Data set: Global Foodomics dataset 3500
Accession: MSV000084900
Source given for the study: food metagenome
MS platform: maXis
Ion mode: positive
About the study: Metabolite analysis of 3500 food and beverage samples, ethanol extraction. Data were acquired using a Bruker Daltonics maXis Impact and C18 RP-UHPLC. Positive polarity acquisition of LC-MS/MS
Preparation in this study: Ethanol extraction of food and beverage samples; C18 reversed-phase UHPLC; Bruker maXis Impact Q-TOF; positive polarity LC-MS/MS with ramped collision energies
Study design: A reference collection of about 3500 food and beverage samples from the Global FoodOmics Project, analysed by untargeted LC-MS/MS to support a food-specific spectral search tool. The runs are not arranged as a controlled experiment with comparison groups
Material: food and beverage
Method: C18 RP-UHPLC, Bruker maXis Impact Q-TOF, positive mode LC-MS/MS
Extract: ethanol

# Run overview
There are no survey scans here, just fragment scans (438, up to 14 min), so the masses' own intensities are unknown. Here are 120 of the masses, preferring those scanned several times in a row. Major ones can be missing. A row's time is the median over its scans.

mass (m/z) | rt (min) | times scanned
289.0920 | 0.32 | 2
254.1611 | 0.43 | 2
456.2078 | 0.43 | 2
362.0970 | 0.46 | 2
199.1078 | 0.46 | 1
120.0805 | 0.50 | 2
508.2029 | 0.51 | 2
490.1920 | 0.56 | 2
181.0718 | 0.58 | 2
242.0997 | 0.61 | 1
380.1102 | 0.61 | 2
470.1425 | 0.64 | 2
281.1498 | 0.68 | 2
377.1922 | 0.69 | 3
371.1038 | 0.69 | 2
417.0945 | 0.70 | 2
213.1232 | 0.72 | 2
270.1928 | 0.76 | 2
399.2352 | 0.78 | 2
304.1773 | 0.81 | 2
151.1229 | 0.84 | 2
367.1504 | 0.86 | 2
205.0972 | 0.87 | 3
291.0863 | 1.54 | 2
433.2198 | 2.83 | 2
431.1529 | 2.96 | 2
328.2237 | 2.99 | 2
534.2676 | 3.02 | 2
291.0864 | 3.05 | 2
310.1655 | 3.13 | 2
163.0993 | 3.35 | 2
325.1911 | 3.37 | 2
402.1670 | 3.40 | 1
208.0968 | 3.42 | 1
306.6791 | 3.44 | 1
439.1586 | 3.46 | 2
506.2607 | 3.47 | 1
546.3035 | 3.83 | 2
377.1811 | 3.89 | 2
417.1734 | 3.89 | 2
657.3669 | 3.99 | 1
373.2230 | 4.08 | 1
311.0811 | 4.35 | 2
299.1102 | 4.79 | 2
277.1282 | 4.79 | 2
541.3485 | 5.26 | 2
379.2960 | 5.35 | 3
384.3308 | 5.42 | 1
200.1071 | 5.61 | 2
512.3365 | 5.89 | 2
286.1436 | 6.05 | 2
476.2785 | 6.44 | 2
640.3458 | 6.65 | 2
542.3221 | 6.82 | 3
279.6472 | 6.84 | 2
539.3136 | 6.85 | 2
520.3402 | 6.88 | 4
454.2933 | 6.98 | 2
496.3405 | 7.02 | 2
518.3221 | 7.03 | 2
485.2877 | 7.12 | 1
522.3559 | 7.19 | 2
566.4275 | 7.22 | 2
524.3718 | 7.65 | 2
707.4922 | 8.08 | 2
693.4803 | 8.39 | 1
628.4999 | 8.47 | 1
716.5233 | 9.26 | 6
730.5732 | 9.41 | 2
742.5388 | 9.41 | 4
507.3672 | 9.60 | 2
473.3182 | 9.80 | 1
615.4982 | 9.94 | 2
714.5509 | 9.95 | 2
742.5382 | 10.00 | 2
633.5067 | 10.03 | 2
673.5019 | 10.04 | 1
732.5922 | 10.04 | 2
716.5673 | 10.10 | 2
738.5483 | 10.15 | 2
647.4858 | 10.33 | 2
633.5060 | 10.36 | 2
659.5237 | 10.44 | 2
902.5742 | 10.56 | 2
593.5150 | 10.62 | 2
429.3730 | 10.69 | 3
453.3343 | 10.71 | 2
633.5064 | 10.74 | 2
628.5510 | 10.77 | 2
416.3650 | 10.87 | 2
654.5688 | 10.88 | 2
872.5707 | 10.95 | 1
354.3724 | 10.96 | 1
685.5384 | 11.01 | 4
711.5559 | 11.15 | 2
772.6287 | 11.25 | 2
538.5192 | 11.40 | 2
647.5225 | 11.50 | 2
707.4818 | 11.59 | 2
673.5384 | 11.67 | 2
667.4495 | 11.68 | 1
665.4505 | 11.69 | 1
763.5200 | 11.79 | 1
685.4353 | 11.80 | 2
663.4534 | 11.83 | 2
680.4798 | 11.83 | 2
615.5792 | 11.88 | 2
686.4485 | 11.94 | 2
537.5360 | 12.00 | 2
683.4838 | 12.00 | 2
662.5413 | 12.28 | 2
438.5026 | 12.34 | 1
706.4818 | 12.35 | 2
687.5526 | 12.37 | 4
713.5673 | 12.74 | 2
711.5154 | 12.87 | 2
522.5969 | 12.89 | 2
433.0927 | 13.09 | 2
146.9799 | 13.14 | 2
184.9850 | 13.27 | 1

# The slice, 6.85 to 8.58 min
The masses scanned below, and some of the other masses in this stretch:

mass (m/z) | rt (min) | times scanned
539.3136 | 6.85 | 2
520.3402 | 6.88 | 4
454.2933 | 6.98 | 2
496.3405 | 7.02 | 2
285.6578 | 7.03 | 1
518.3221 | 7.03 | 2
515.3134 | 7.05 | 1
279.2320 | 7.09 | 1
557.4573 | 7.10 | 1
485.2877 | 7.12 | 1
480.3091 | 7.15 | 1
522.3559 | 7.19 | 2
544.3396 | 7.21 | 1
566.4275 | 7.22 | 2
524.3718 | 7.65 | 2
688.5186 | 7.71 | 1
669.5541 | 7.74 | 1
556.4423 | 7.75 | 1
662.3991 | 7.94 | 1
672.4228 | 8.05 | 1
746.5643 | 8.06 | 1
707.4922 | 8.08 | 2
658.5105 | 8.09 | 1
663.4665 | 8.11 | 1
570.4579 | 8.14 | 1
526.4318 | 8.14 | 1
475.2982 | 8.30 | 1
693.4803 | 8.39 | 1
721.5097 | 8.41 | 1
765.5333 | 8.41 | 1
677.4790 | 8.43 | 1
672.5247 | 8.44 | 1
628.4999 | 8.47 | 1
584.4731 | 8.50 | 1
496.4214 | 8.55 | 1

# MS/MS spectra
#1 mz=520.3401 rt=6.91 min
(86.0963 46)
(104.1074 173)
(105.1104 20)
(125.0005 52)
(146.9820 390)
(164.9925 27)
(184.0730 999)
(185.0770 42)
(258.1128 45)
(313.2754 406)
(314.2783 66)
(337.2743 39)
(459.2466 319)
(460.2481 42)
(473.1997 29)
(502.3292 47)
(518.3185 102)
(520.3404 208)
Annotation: Composition C26H51NO7P+; not identified further. This scan alone may not settle the call.

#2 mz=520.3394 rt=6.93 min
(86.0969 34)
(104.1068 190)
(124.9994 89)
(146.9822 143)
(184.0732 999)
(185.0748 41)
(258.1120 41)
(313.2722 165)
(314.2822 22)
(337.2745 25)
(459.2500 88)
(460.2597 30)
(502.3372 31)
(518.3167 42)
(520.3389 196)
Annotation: A weak lead: LPC 18:2, C26H50NO7P, [M+H]+. Estimated probability 0.54.

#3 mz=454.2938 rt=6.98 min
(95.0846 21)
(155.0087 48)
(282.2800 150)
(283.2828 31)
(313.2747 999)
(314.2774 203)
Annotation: Lipid: LPE 16:0 (C21H44NO7P, [M+H]+).

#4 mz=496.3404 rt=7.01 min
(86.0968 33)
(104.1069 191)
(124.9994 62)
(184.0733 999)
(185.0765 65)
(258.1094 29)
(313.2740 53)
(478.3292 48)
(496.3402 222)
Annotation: Peaks explained: 478.3292 C24H49NO6P+, 313.2740 C19H37O3+, 184.0733 C5H15NO4P+, 124.9994 C2H6O4P+, 104.1069 C5H14NO+. LPC 16:0, C24H50NO7P, [M+H]+; lysophosphatidylcholine by its class-specific fragments.

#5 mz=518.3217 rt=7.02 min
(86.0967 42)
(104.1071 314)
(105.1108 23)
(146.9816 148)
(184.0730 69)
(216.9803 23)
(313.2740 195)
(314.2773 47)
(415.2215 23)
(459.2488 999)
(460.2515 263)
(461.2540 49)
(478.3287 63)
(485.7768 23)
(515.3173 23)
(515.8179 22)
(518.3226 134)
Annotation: Appears at about the same time as scan 4, and the two masses fit one molecule, C24H50NO7P, as [M+H]+ there and [M+Na]+ here. Tentative: LPC 16:0 (C24H50NO7P, [M+Na]+). The spectrum gives chain length, not branching or attachment site. Belongs to lysophosphatidylcholine.

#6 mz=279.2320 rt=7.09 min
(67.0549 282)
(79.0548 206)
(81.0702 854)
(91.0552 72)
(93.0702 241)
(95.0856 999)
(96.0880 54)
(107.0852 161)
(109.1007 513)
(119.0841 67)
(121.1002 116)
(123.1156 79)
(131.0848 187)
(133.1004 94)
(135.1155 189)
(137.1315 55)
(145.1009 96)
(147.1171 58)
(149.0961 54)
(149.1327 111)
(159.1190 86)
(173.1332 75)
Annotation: Probably FA 18:3, C18H30O2, as [M+H]+. Estimated probability 0.82.

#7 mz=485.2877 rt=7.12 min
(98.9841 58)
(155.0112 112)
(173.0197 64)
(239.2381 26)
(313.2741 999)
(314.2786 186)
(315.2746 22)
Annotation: Peaks explained: 313.2741 C19H37O3+, 173.0197 C3H10O6P+. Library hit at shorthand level: LPG 16:0 | C22H45O9P | [M+H]+. Branching and the place of the chain on the backbone are not determined. Compound class: lysophosphatidylglycerol.

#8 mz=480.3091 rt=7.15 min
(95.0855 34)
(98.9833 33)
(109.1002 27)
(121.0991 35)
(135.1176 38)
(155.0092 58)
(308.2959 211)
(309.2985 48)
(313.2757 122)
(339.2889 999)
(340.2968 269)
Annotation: Assigned product ions: 339.2889 C21H39O3+, 155.0092 C3H8O5P+. Lipid: LPE 18:1 (C23H46NO7P, [M+H]+).

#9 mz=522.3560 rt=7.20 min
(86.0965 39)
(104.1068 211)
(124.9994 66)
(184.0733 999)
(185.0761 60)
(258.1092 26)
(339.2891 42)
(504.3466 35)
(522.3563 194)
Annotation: [M+H]+ of LPC 18:1, C26H52NO7P (rule-based lipid annotation).

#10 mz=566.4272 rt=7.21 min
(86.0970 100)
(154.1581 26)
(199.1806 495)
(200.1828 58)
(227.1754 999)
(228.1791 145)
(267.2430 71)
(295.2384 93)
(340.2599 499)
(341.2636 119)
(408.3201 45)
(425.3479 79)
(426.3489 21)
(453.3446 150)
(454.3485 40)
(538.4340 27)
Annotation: C30H56N5O5+; most likely C30H55N5O5 as [M+H]+. No structure assigned. Estimated probability 0.99. Class: Carboxylic acids and derivatives.
Structure candidates for C30H55N5O5 [M+H]+, most likely first:
  CC(C)CC1NC(=O)C(CC(C)C)NC(=O)C(CC(C)C)NC(=O)C(CC(C)C)NC(=O)C(CC(C)C)NC1=O, p=0.19
  Viscumamide, CCC(C)C1NC(=O)C(CC(C)C)NC(=O)C(C(C)CC)NC(=O)C(CC(C)C)NC(=O)C(CC(C)C)NC1=O, p=0.13
  Clavatustide C, CCC(C)C1NC(=O)C(CC(C)C)NC(=O)C(CC(C)C)NC(=O)C(CC(C)C)NC(=O)C(C(C)CC)NC1=O, p=0.07
  Cyclo-(L-Ile-Leu-Leu-Leu-Leu), CCC(C)C1NC(=O)C(CC(C)C)NC(=O)C(CC(C)C)NC(=O)C(CC(C)C)NC(=O)C(CC(C)C)NC1=O, p=0.07
  other, p=0.54

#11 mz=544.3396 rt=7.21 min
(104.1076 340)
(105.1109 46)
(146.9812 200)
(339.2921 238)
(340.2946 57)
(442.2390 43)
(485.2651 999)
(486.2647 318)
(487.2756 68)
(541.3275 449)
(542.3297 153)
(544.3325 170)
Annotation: Elutes with scan 9, and the two masses fit one molecule, C26H52NO7P, as [M+H]+ there and [M+Na]+ here. So this ion is probably C26H52NNaO7P+.

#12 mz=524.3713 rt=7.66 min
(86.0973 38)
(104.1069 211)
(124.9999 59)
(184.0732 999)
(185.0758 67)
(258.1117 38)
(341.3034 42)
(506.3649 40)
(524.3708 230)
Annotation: Peaks explained: 341.3034 C21H41O3+, 184.0732 C5H15NO4P+, 124.9999 C2H6O4P+, 104.1069 C5H14NO+. Lipid: LPC 18:0 (C26H54NO7P, [M+H]+).

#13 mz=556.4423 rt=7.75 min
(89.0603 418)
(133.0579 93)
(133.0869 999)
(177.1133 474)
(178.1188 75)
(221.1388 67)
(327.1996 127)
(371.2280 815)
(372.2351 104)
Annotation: Assigned product ions: 371.2280 C16H35O9+, 327.1996 C14H31O8+, 221.1388 C10H21O5+, 89.0603 C4H9O2+. Composition C28H62NO9+; not identified further.

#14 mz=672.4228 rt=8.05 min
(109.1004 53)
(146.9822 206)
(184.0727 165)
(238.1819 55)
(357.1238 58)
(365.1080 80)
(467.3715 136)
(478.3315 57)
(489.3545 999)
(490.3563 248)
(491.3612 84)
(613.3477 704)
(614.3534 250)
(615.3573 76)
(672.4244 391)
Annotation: [M+Na]+ of PC 25:1;O, C33H64NO9P. Estimated probability 0.98.

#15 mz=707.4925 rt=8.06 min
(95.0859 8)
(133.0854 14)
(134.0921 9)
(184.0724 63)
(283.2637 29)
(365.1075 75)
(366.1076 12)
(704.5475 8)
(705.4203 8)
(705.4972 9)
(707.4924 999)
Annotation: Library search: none. No formula scored well. Low-mass fragments fit 133.0854 C6H13O3+, 95.0859 C7H11+. Commonly read as 133.0854 (polyethylene glycol unit), though other structures fit.

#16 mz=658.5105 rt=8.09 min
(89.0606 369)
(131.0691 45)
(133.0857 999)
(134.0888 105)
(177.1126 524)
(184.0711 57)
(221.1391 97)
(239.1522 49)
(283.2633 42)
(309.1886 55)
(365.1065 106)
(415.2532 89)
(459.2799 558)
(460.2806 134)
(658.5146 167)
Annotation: Peaks explained: 459.2799 C20H43O11+, 177.1126 C8H17O4+, 133.0857 C6H13O3+. C33H72NO11+; most likely C33H68O11 as [M+NH4]+. No structure assigned. Estimated probability 0.91. Class: Organooxygen compounds.
Structure candidates for C33H68O11 [M+NH4]+, most likely first:
  CCCCCCCCCCCC(C)OCCOCCOCCOCCOCCOCCOCCOCCOCCOCCO, p=0.13
  C13-Alcohol-10-ethoxylate, CCCCCCCCCCCCCOCCOCCOCCOCCOCCOCCOCCOCCOCCOCCO, p=0.11
  other, p=0.76

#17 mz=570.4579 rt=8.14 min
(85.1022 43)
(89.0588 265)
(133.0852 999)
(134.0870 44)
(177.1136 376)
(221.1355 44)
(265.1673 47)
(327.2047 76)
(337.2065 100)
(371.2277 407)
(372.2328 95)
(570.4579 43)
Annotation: Composition C29H64NO9+; not identified further. Estimated probability 0.97. Class: Organooxygen compounds.

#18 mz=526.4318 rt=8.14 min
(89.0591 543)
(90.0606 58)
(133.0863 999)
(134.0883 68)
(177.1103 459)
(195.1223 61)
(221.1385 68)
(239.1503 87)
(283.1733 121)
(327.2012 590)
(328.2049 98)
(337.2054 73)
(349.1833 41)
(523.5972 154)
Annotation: C27H60NO8+; most likely C27H56O8 as [M+NH4]+. No structure assigned. Estimated probability 0.97. Class: Organooxygen compounds.
Structure candidates for C27H56O8 [M+NH4]+, most likely first:
  CCCCCCCCCCCCCOCCOCCOCCOCCOCCOCCOCCO, p=0.19
  CCCCCCCCCCCC(C)OCCOCCOCCOCCOCCOCCOCCO (in silico), p=0.10
  other, p=0.71

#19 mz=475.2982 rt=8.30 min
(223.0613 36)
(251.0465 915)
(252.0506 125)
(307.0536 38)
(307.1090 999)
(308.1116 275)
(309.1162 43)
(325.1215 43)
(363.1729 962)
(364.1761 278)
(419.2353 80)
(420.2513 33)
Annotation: Fragment formulas: 419.2353 C24H36O4P+, 307.1090 C16H20O4P+, 251.0465 C12H12O4P+. C28H44O4P+; most likely C28H43O4P as [M+H]+. No structure assigned. Estimated probability 0.90. Class: Organic phosphoric acids and derivatives.

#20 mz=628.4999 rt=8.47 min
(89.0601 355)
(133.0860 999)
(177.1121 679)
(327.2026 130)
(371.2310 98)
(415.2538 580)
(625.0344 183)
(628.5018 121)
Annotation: C32H70NO10+; most likely C32H66O10 as [M+NH4]+. No structure assigned. Estimated probability 0.76. Class: Organooxygen compounds.
Structure candidates for C32H66O10 [M+NH4]+, most likely first:
  CCCCCCCCCCCCCCOCCOCCOCCOCCOCCOCCOCCOCCOCCO, p=0.51
  other, p=0.49

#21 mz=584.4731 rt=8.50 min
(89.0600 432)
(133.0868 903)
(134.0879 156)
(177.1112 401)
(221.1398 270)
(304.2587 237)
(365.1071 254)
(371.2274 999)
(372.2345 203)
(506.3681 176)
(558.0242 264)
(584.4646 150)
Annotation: Assigned ions: 371.2274 C16H35O9+, 177.1112 C8H17O4+, 89.0600 C4H9O2+. Tentative composition C30H66NO9+.

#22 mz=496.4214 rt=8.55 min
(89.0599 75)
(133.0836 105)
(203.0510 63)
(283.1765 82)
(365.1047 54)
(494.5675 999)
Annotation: Tentative composition C26H58NO7+. This scan alone may not settle the call. Much of the strong signal is not assigned to this ion.

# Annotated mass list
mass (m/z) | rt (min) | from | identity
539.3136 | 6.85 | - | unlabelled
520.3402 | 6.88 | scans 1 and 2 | tentatively LPC 18:2, C26H50NO7P [M+H]+
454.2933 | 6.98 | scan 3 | LPE 16:0, C21H44NO7P [M+H]+
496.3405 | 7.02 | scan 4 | LPC 16:0, C24H50NO7P [M+H]+
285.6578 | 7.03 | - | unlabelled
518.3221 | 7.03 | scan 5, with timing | probably [M+Na]+ of the molecule that gives 496.3405 (LPC 16:0)
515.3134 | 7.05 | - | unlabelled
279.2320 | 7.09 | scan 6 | likely FA 18:3, C18H30O2 [M+H]+
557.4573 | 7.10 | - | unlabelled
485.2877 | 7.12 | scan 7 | putatively LPG 16:0, C22H45O9P [M+H]+
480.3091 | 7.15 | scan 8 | LPE 18:1, C23H46NO7P [M+H]+
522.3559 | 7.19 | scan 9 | LPC 18:1, C26H52NO7P [M+H]+
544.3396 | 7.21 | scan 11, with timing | probably [M+Na]+ of the molecule that gives 522.3559 (LPC 18:1)
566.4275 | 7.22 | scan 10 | probably C30H55N5O5 [M+H]+
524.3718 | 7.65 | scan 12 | LPC 18:0, C26H54NO7P [M+H]+
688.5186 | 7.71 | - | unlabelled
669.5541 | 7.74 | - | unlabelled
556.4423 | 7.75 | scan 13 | probably C28H62NO9+
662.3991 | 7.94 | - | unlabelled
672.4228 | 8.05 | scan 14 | PC 25:1;O, C33H64NO9P [M+Na]+
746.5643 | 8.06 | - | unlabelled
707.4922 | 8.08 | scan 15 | unlabelled
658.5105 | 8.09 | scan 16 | probably C33H68O11 [M+NH4]+
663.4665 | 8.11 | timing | probably [M+Na]+ of the molecule that gives 658.5105 (C33H68O11)
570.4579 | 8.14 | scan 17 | C29H64NO9+
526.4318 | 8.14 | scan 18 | probably C27H56O8 [M+NH4]+
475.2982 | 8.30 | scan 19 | probably C28H43O4P [M+H]+
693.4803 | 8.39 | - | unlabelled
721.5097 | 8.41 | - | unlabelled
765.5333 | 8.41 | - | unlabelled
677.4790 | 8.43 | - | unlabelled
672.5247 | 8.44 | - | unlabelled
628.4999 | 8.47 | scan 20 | probably C32H66O10 [M+NH4]+
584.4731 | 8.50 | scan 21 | tentatively C30H66NO9+
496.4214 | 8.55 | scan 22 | tentatively C26H58NO7+ (the spectrum may be mixed)

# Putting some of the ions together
- At 7.02 min, 2 masses probably come from one molecule, LPC 16:0 (C24H50NO7P): 496.3405 [M+H]+ and 518.3221 [M+Na]+.
- At 7.19 min, 2 masses probably come from one molecule, LPC 18:1 (C26H52NO7P): 522.3559 [M+H]+ and 544.3396 [M+Na]+.
- At 8.09 min, 2 masses probably come from one molecule, C33H68O11: 658.5105 [M+NH4]+ and 663.4665 [M+Na]+.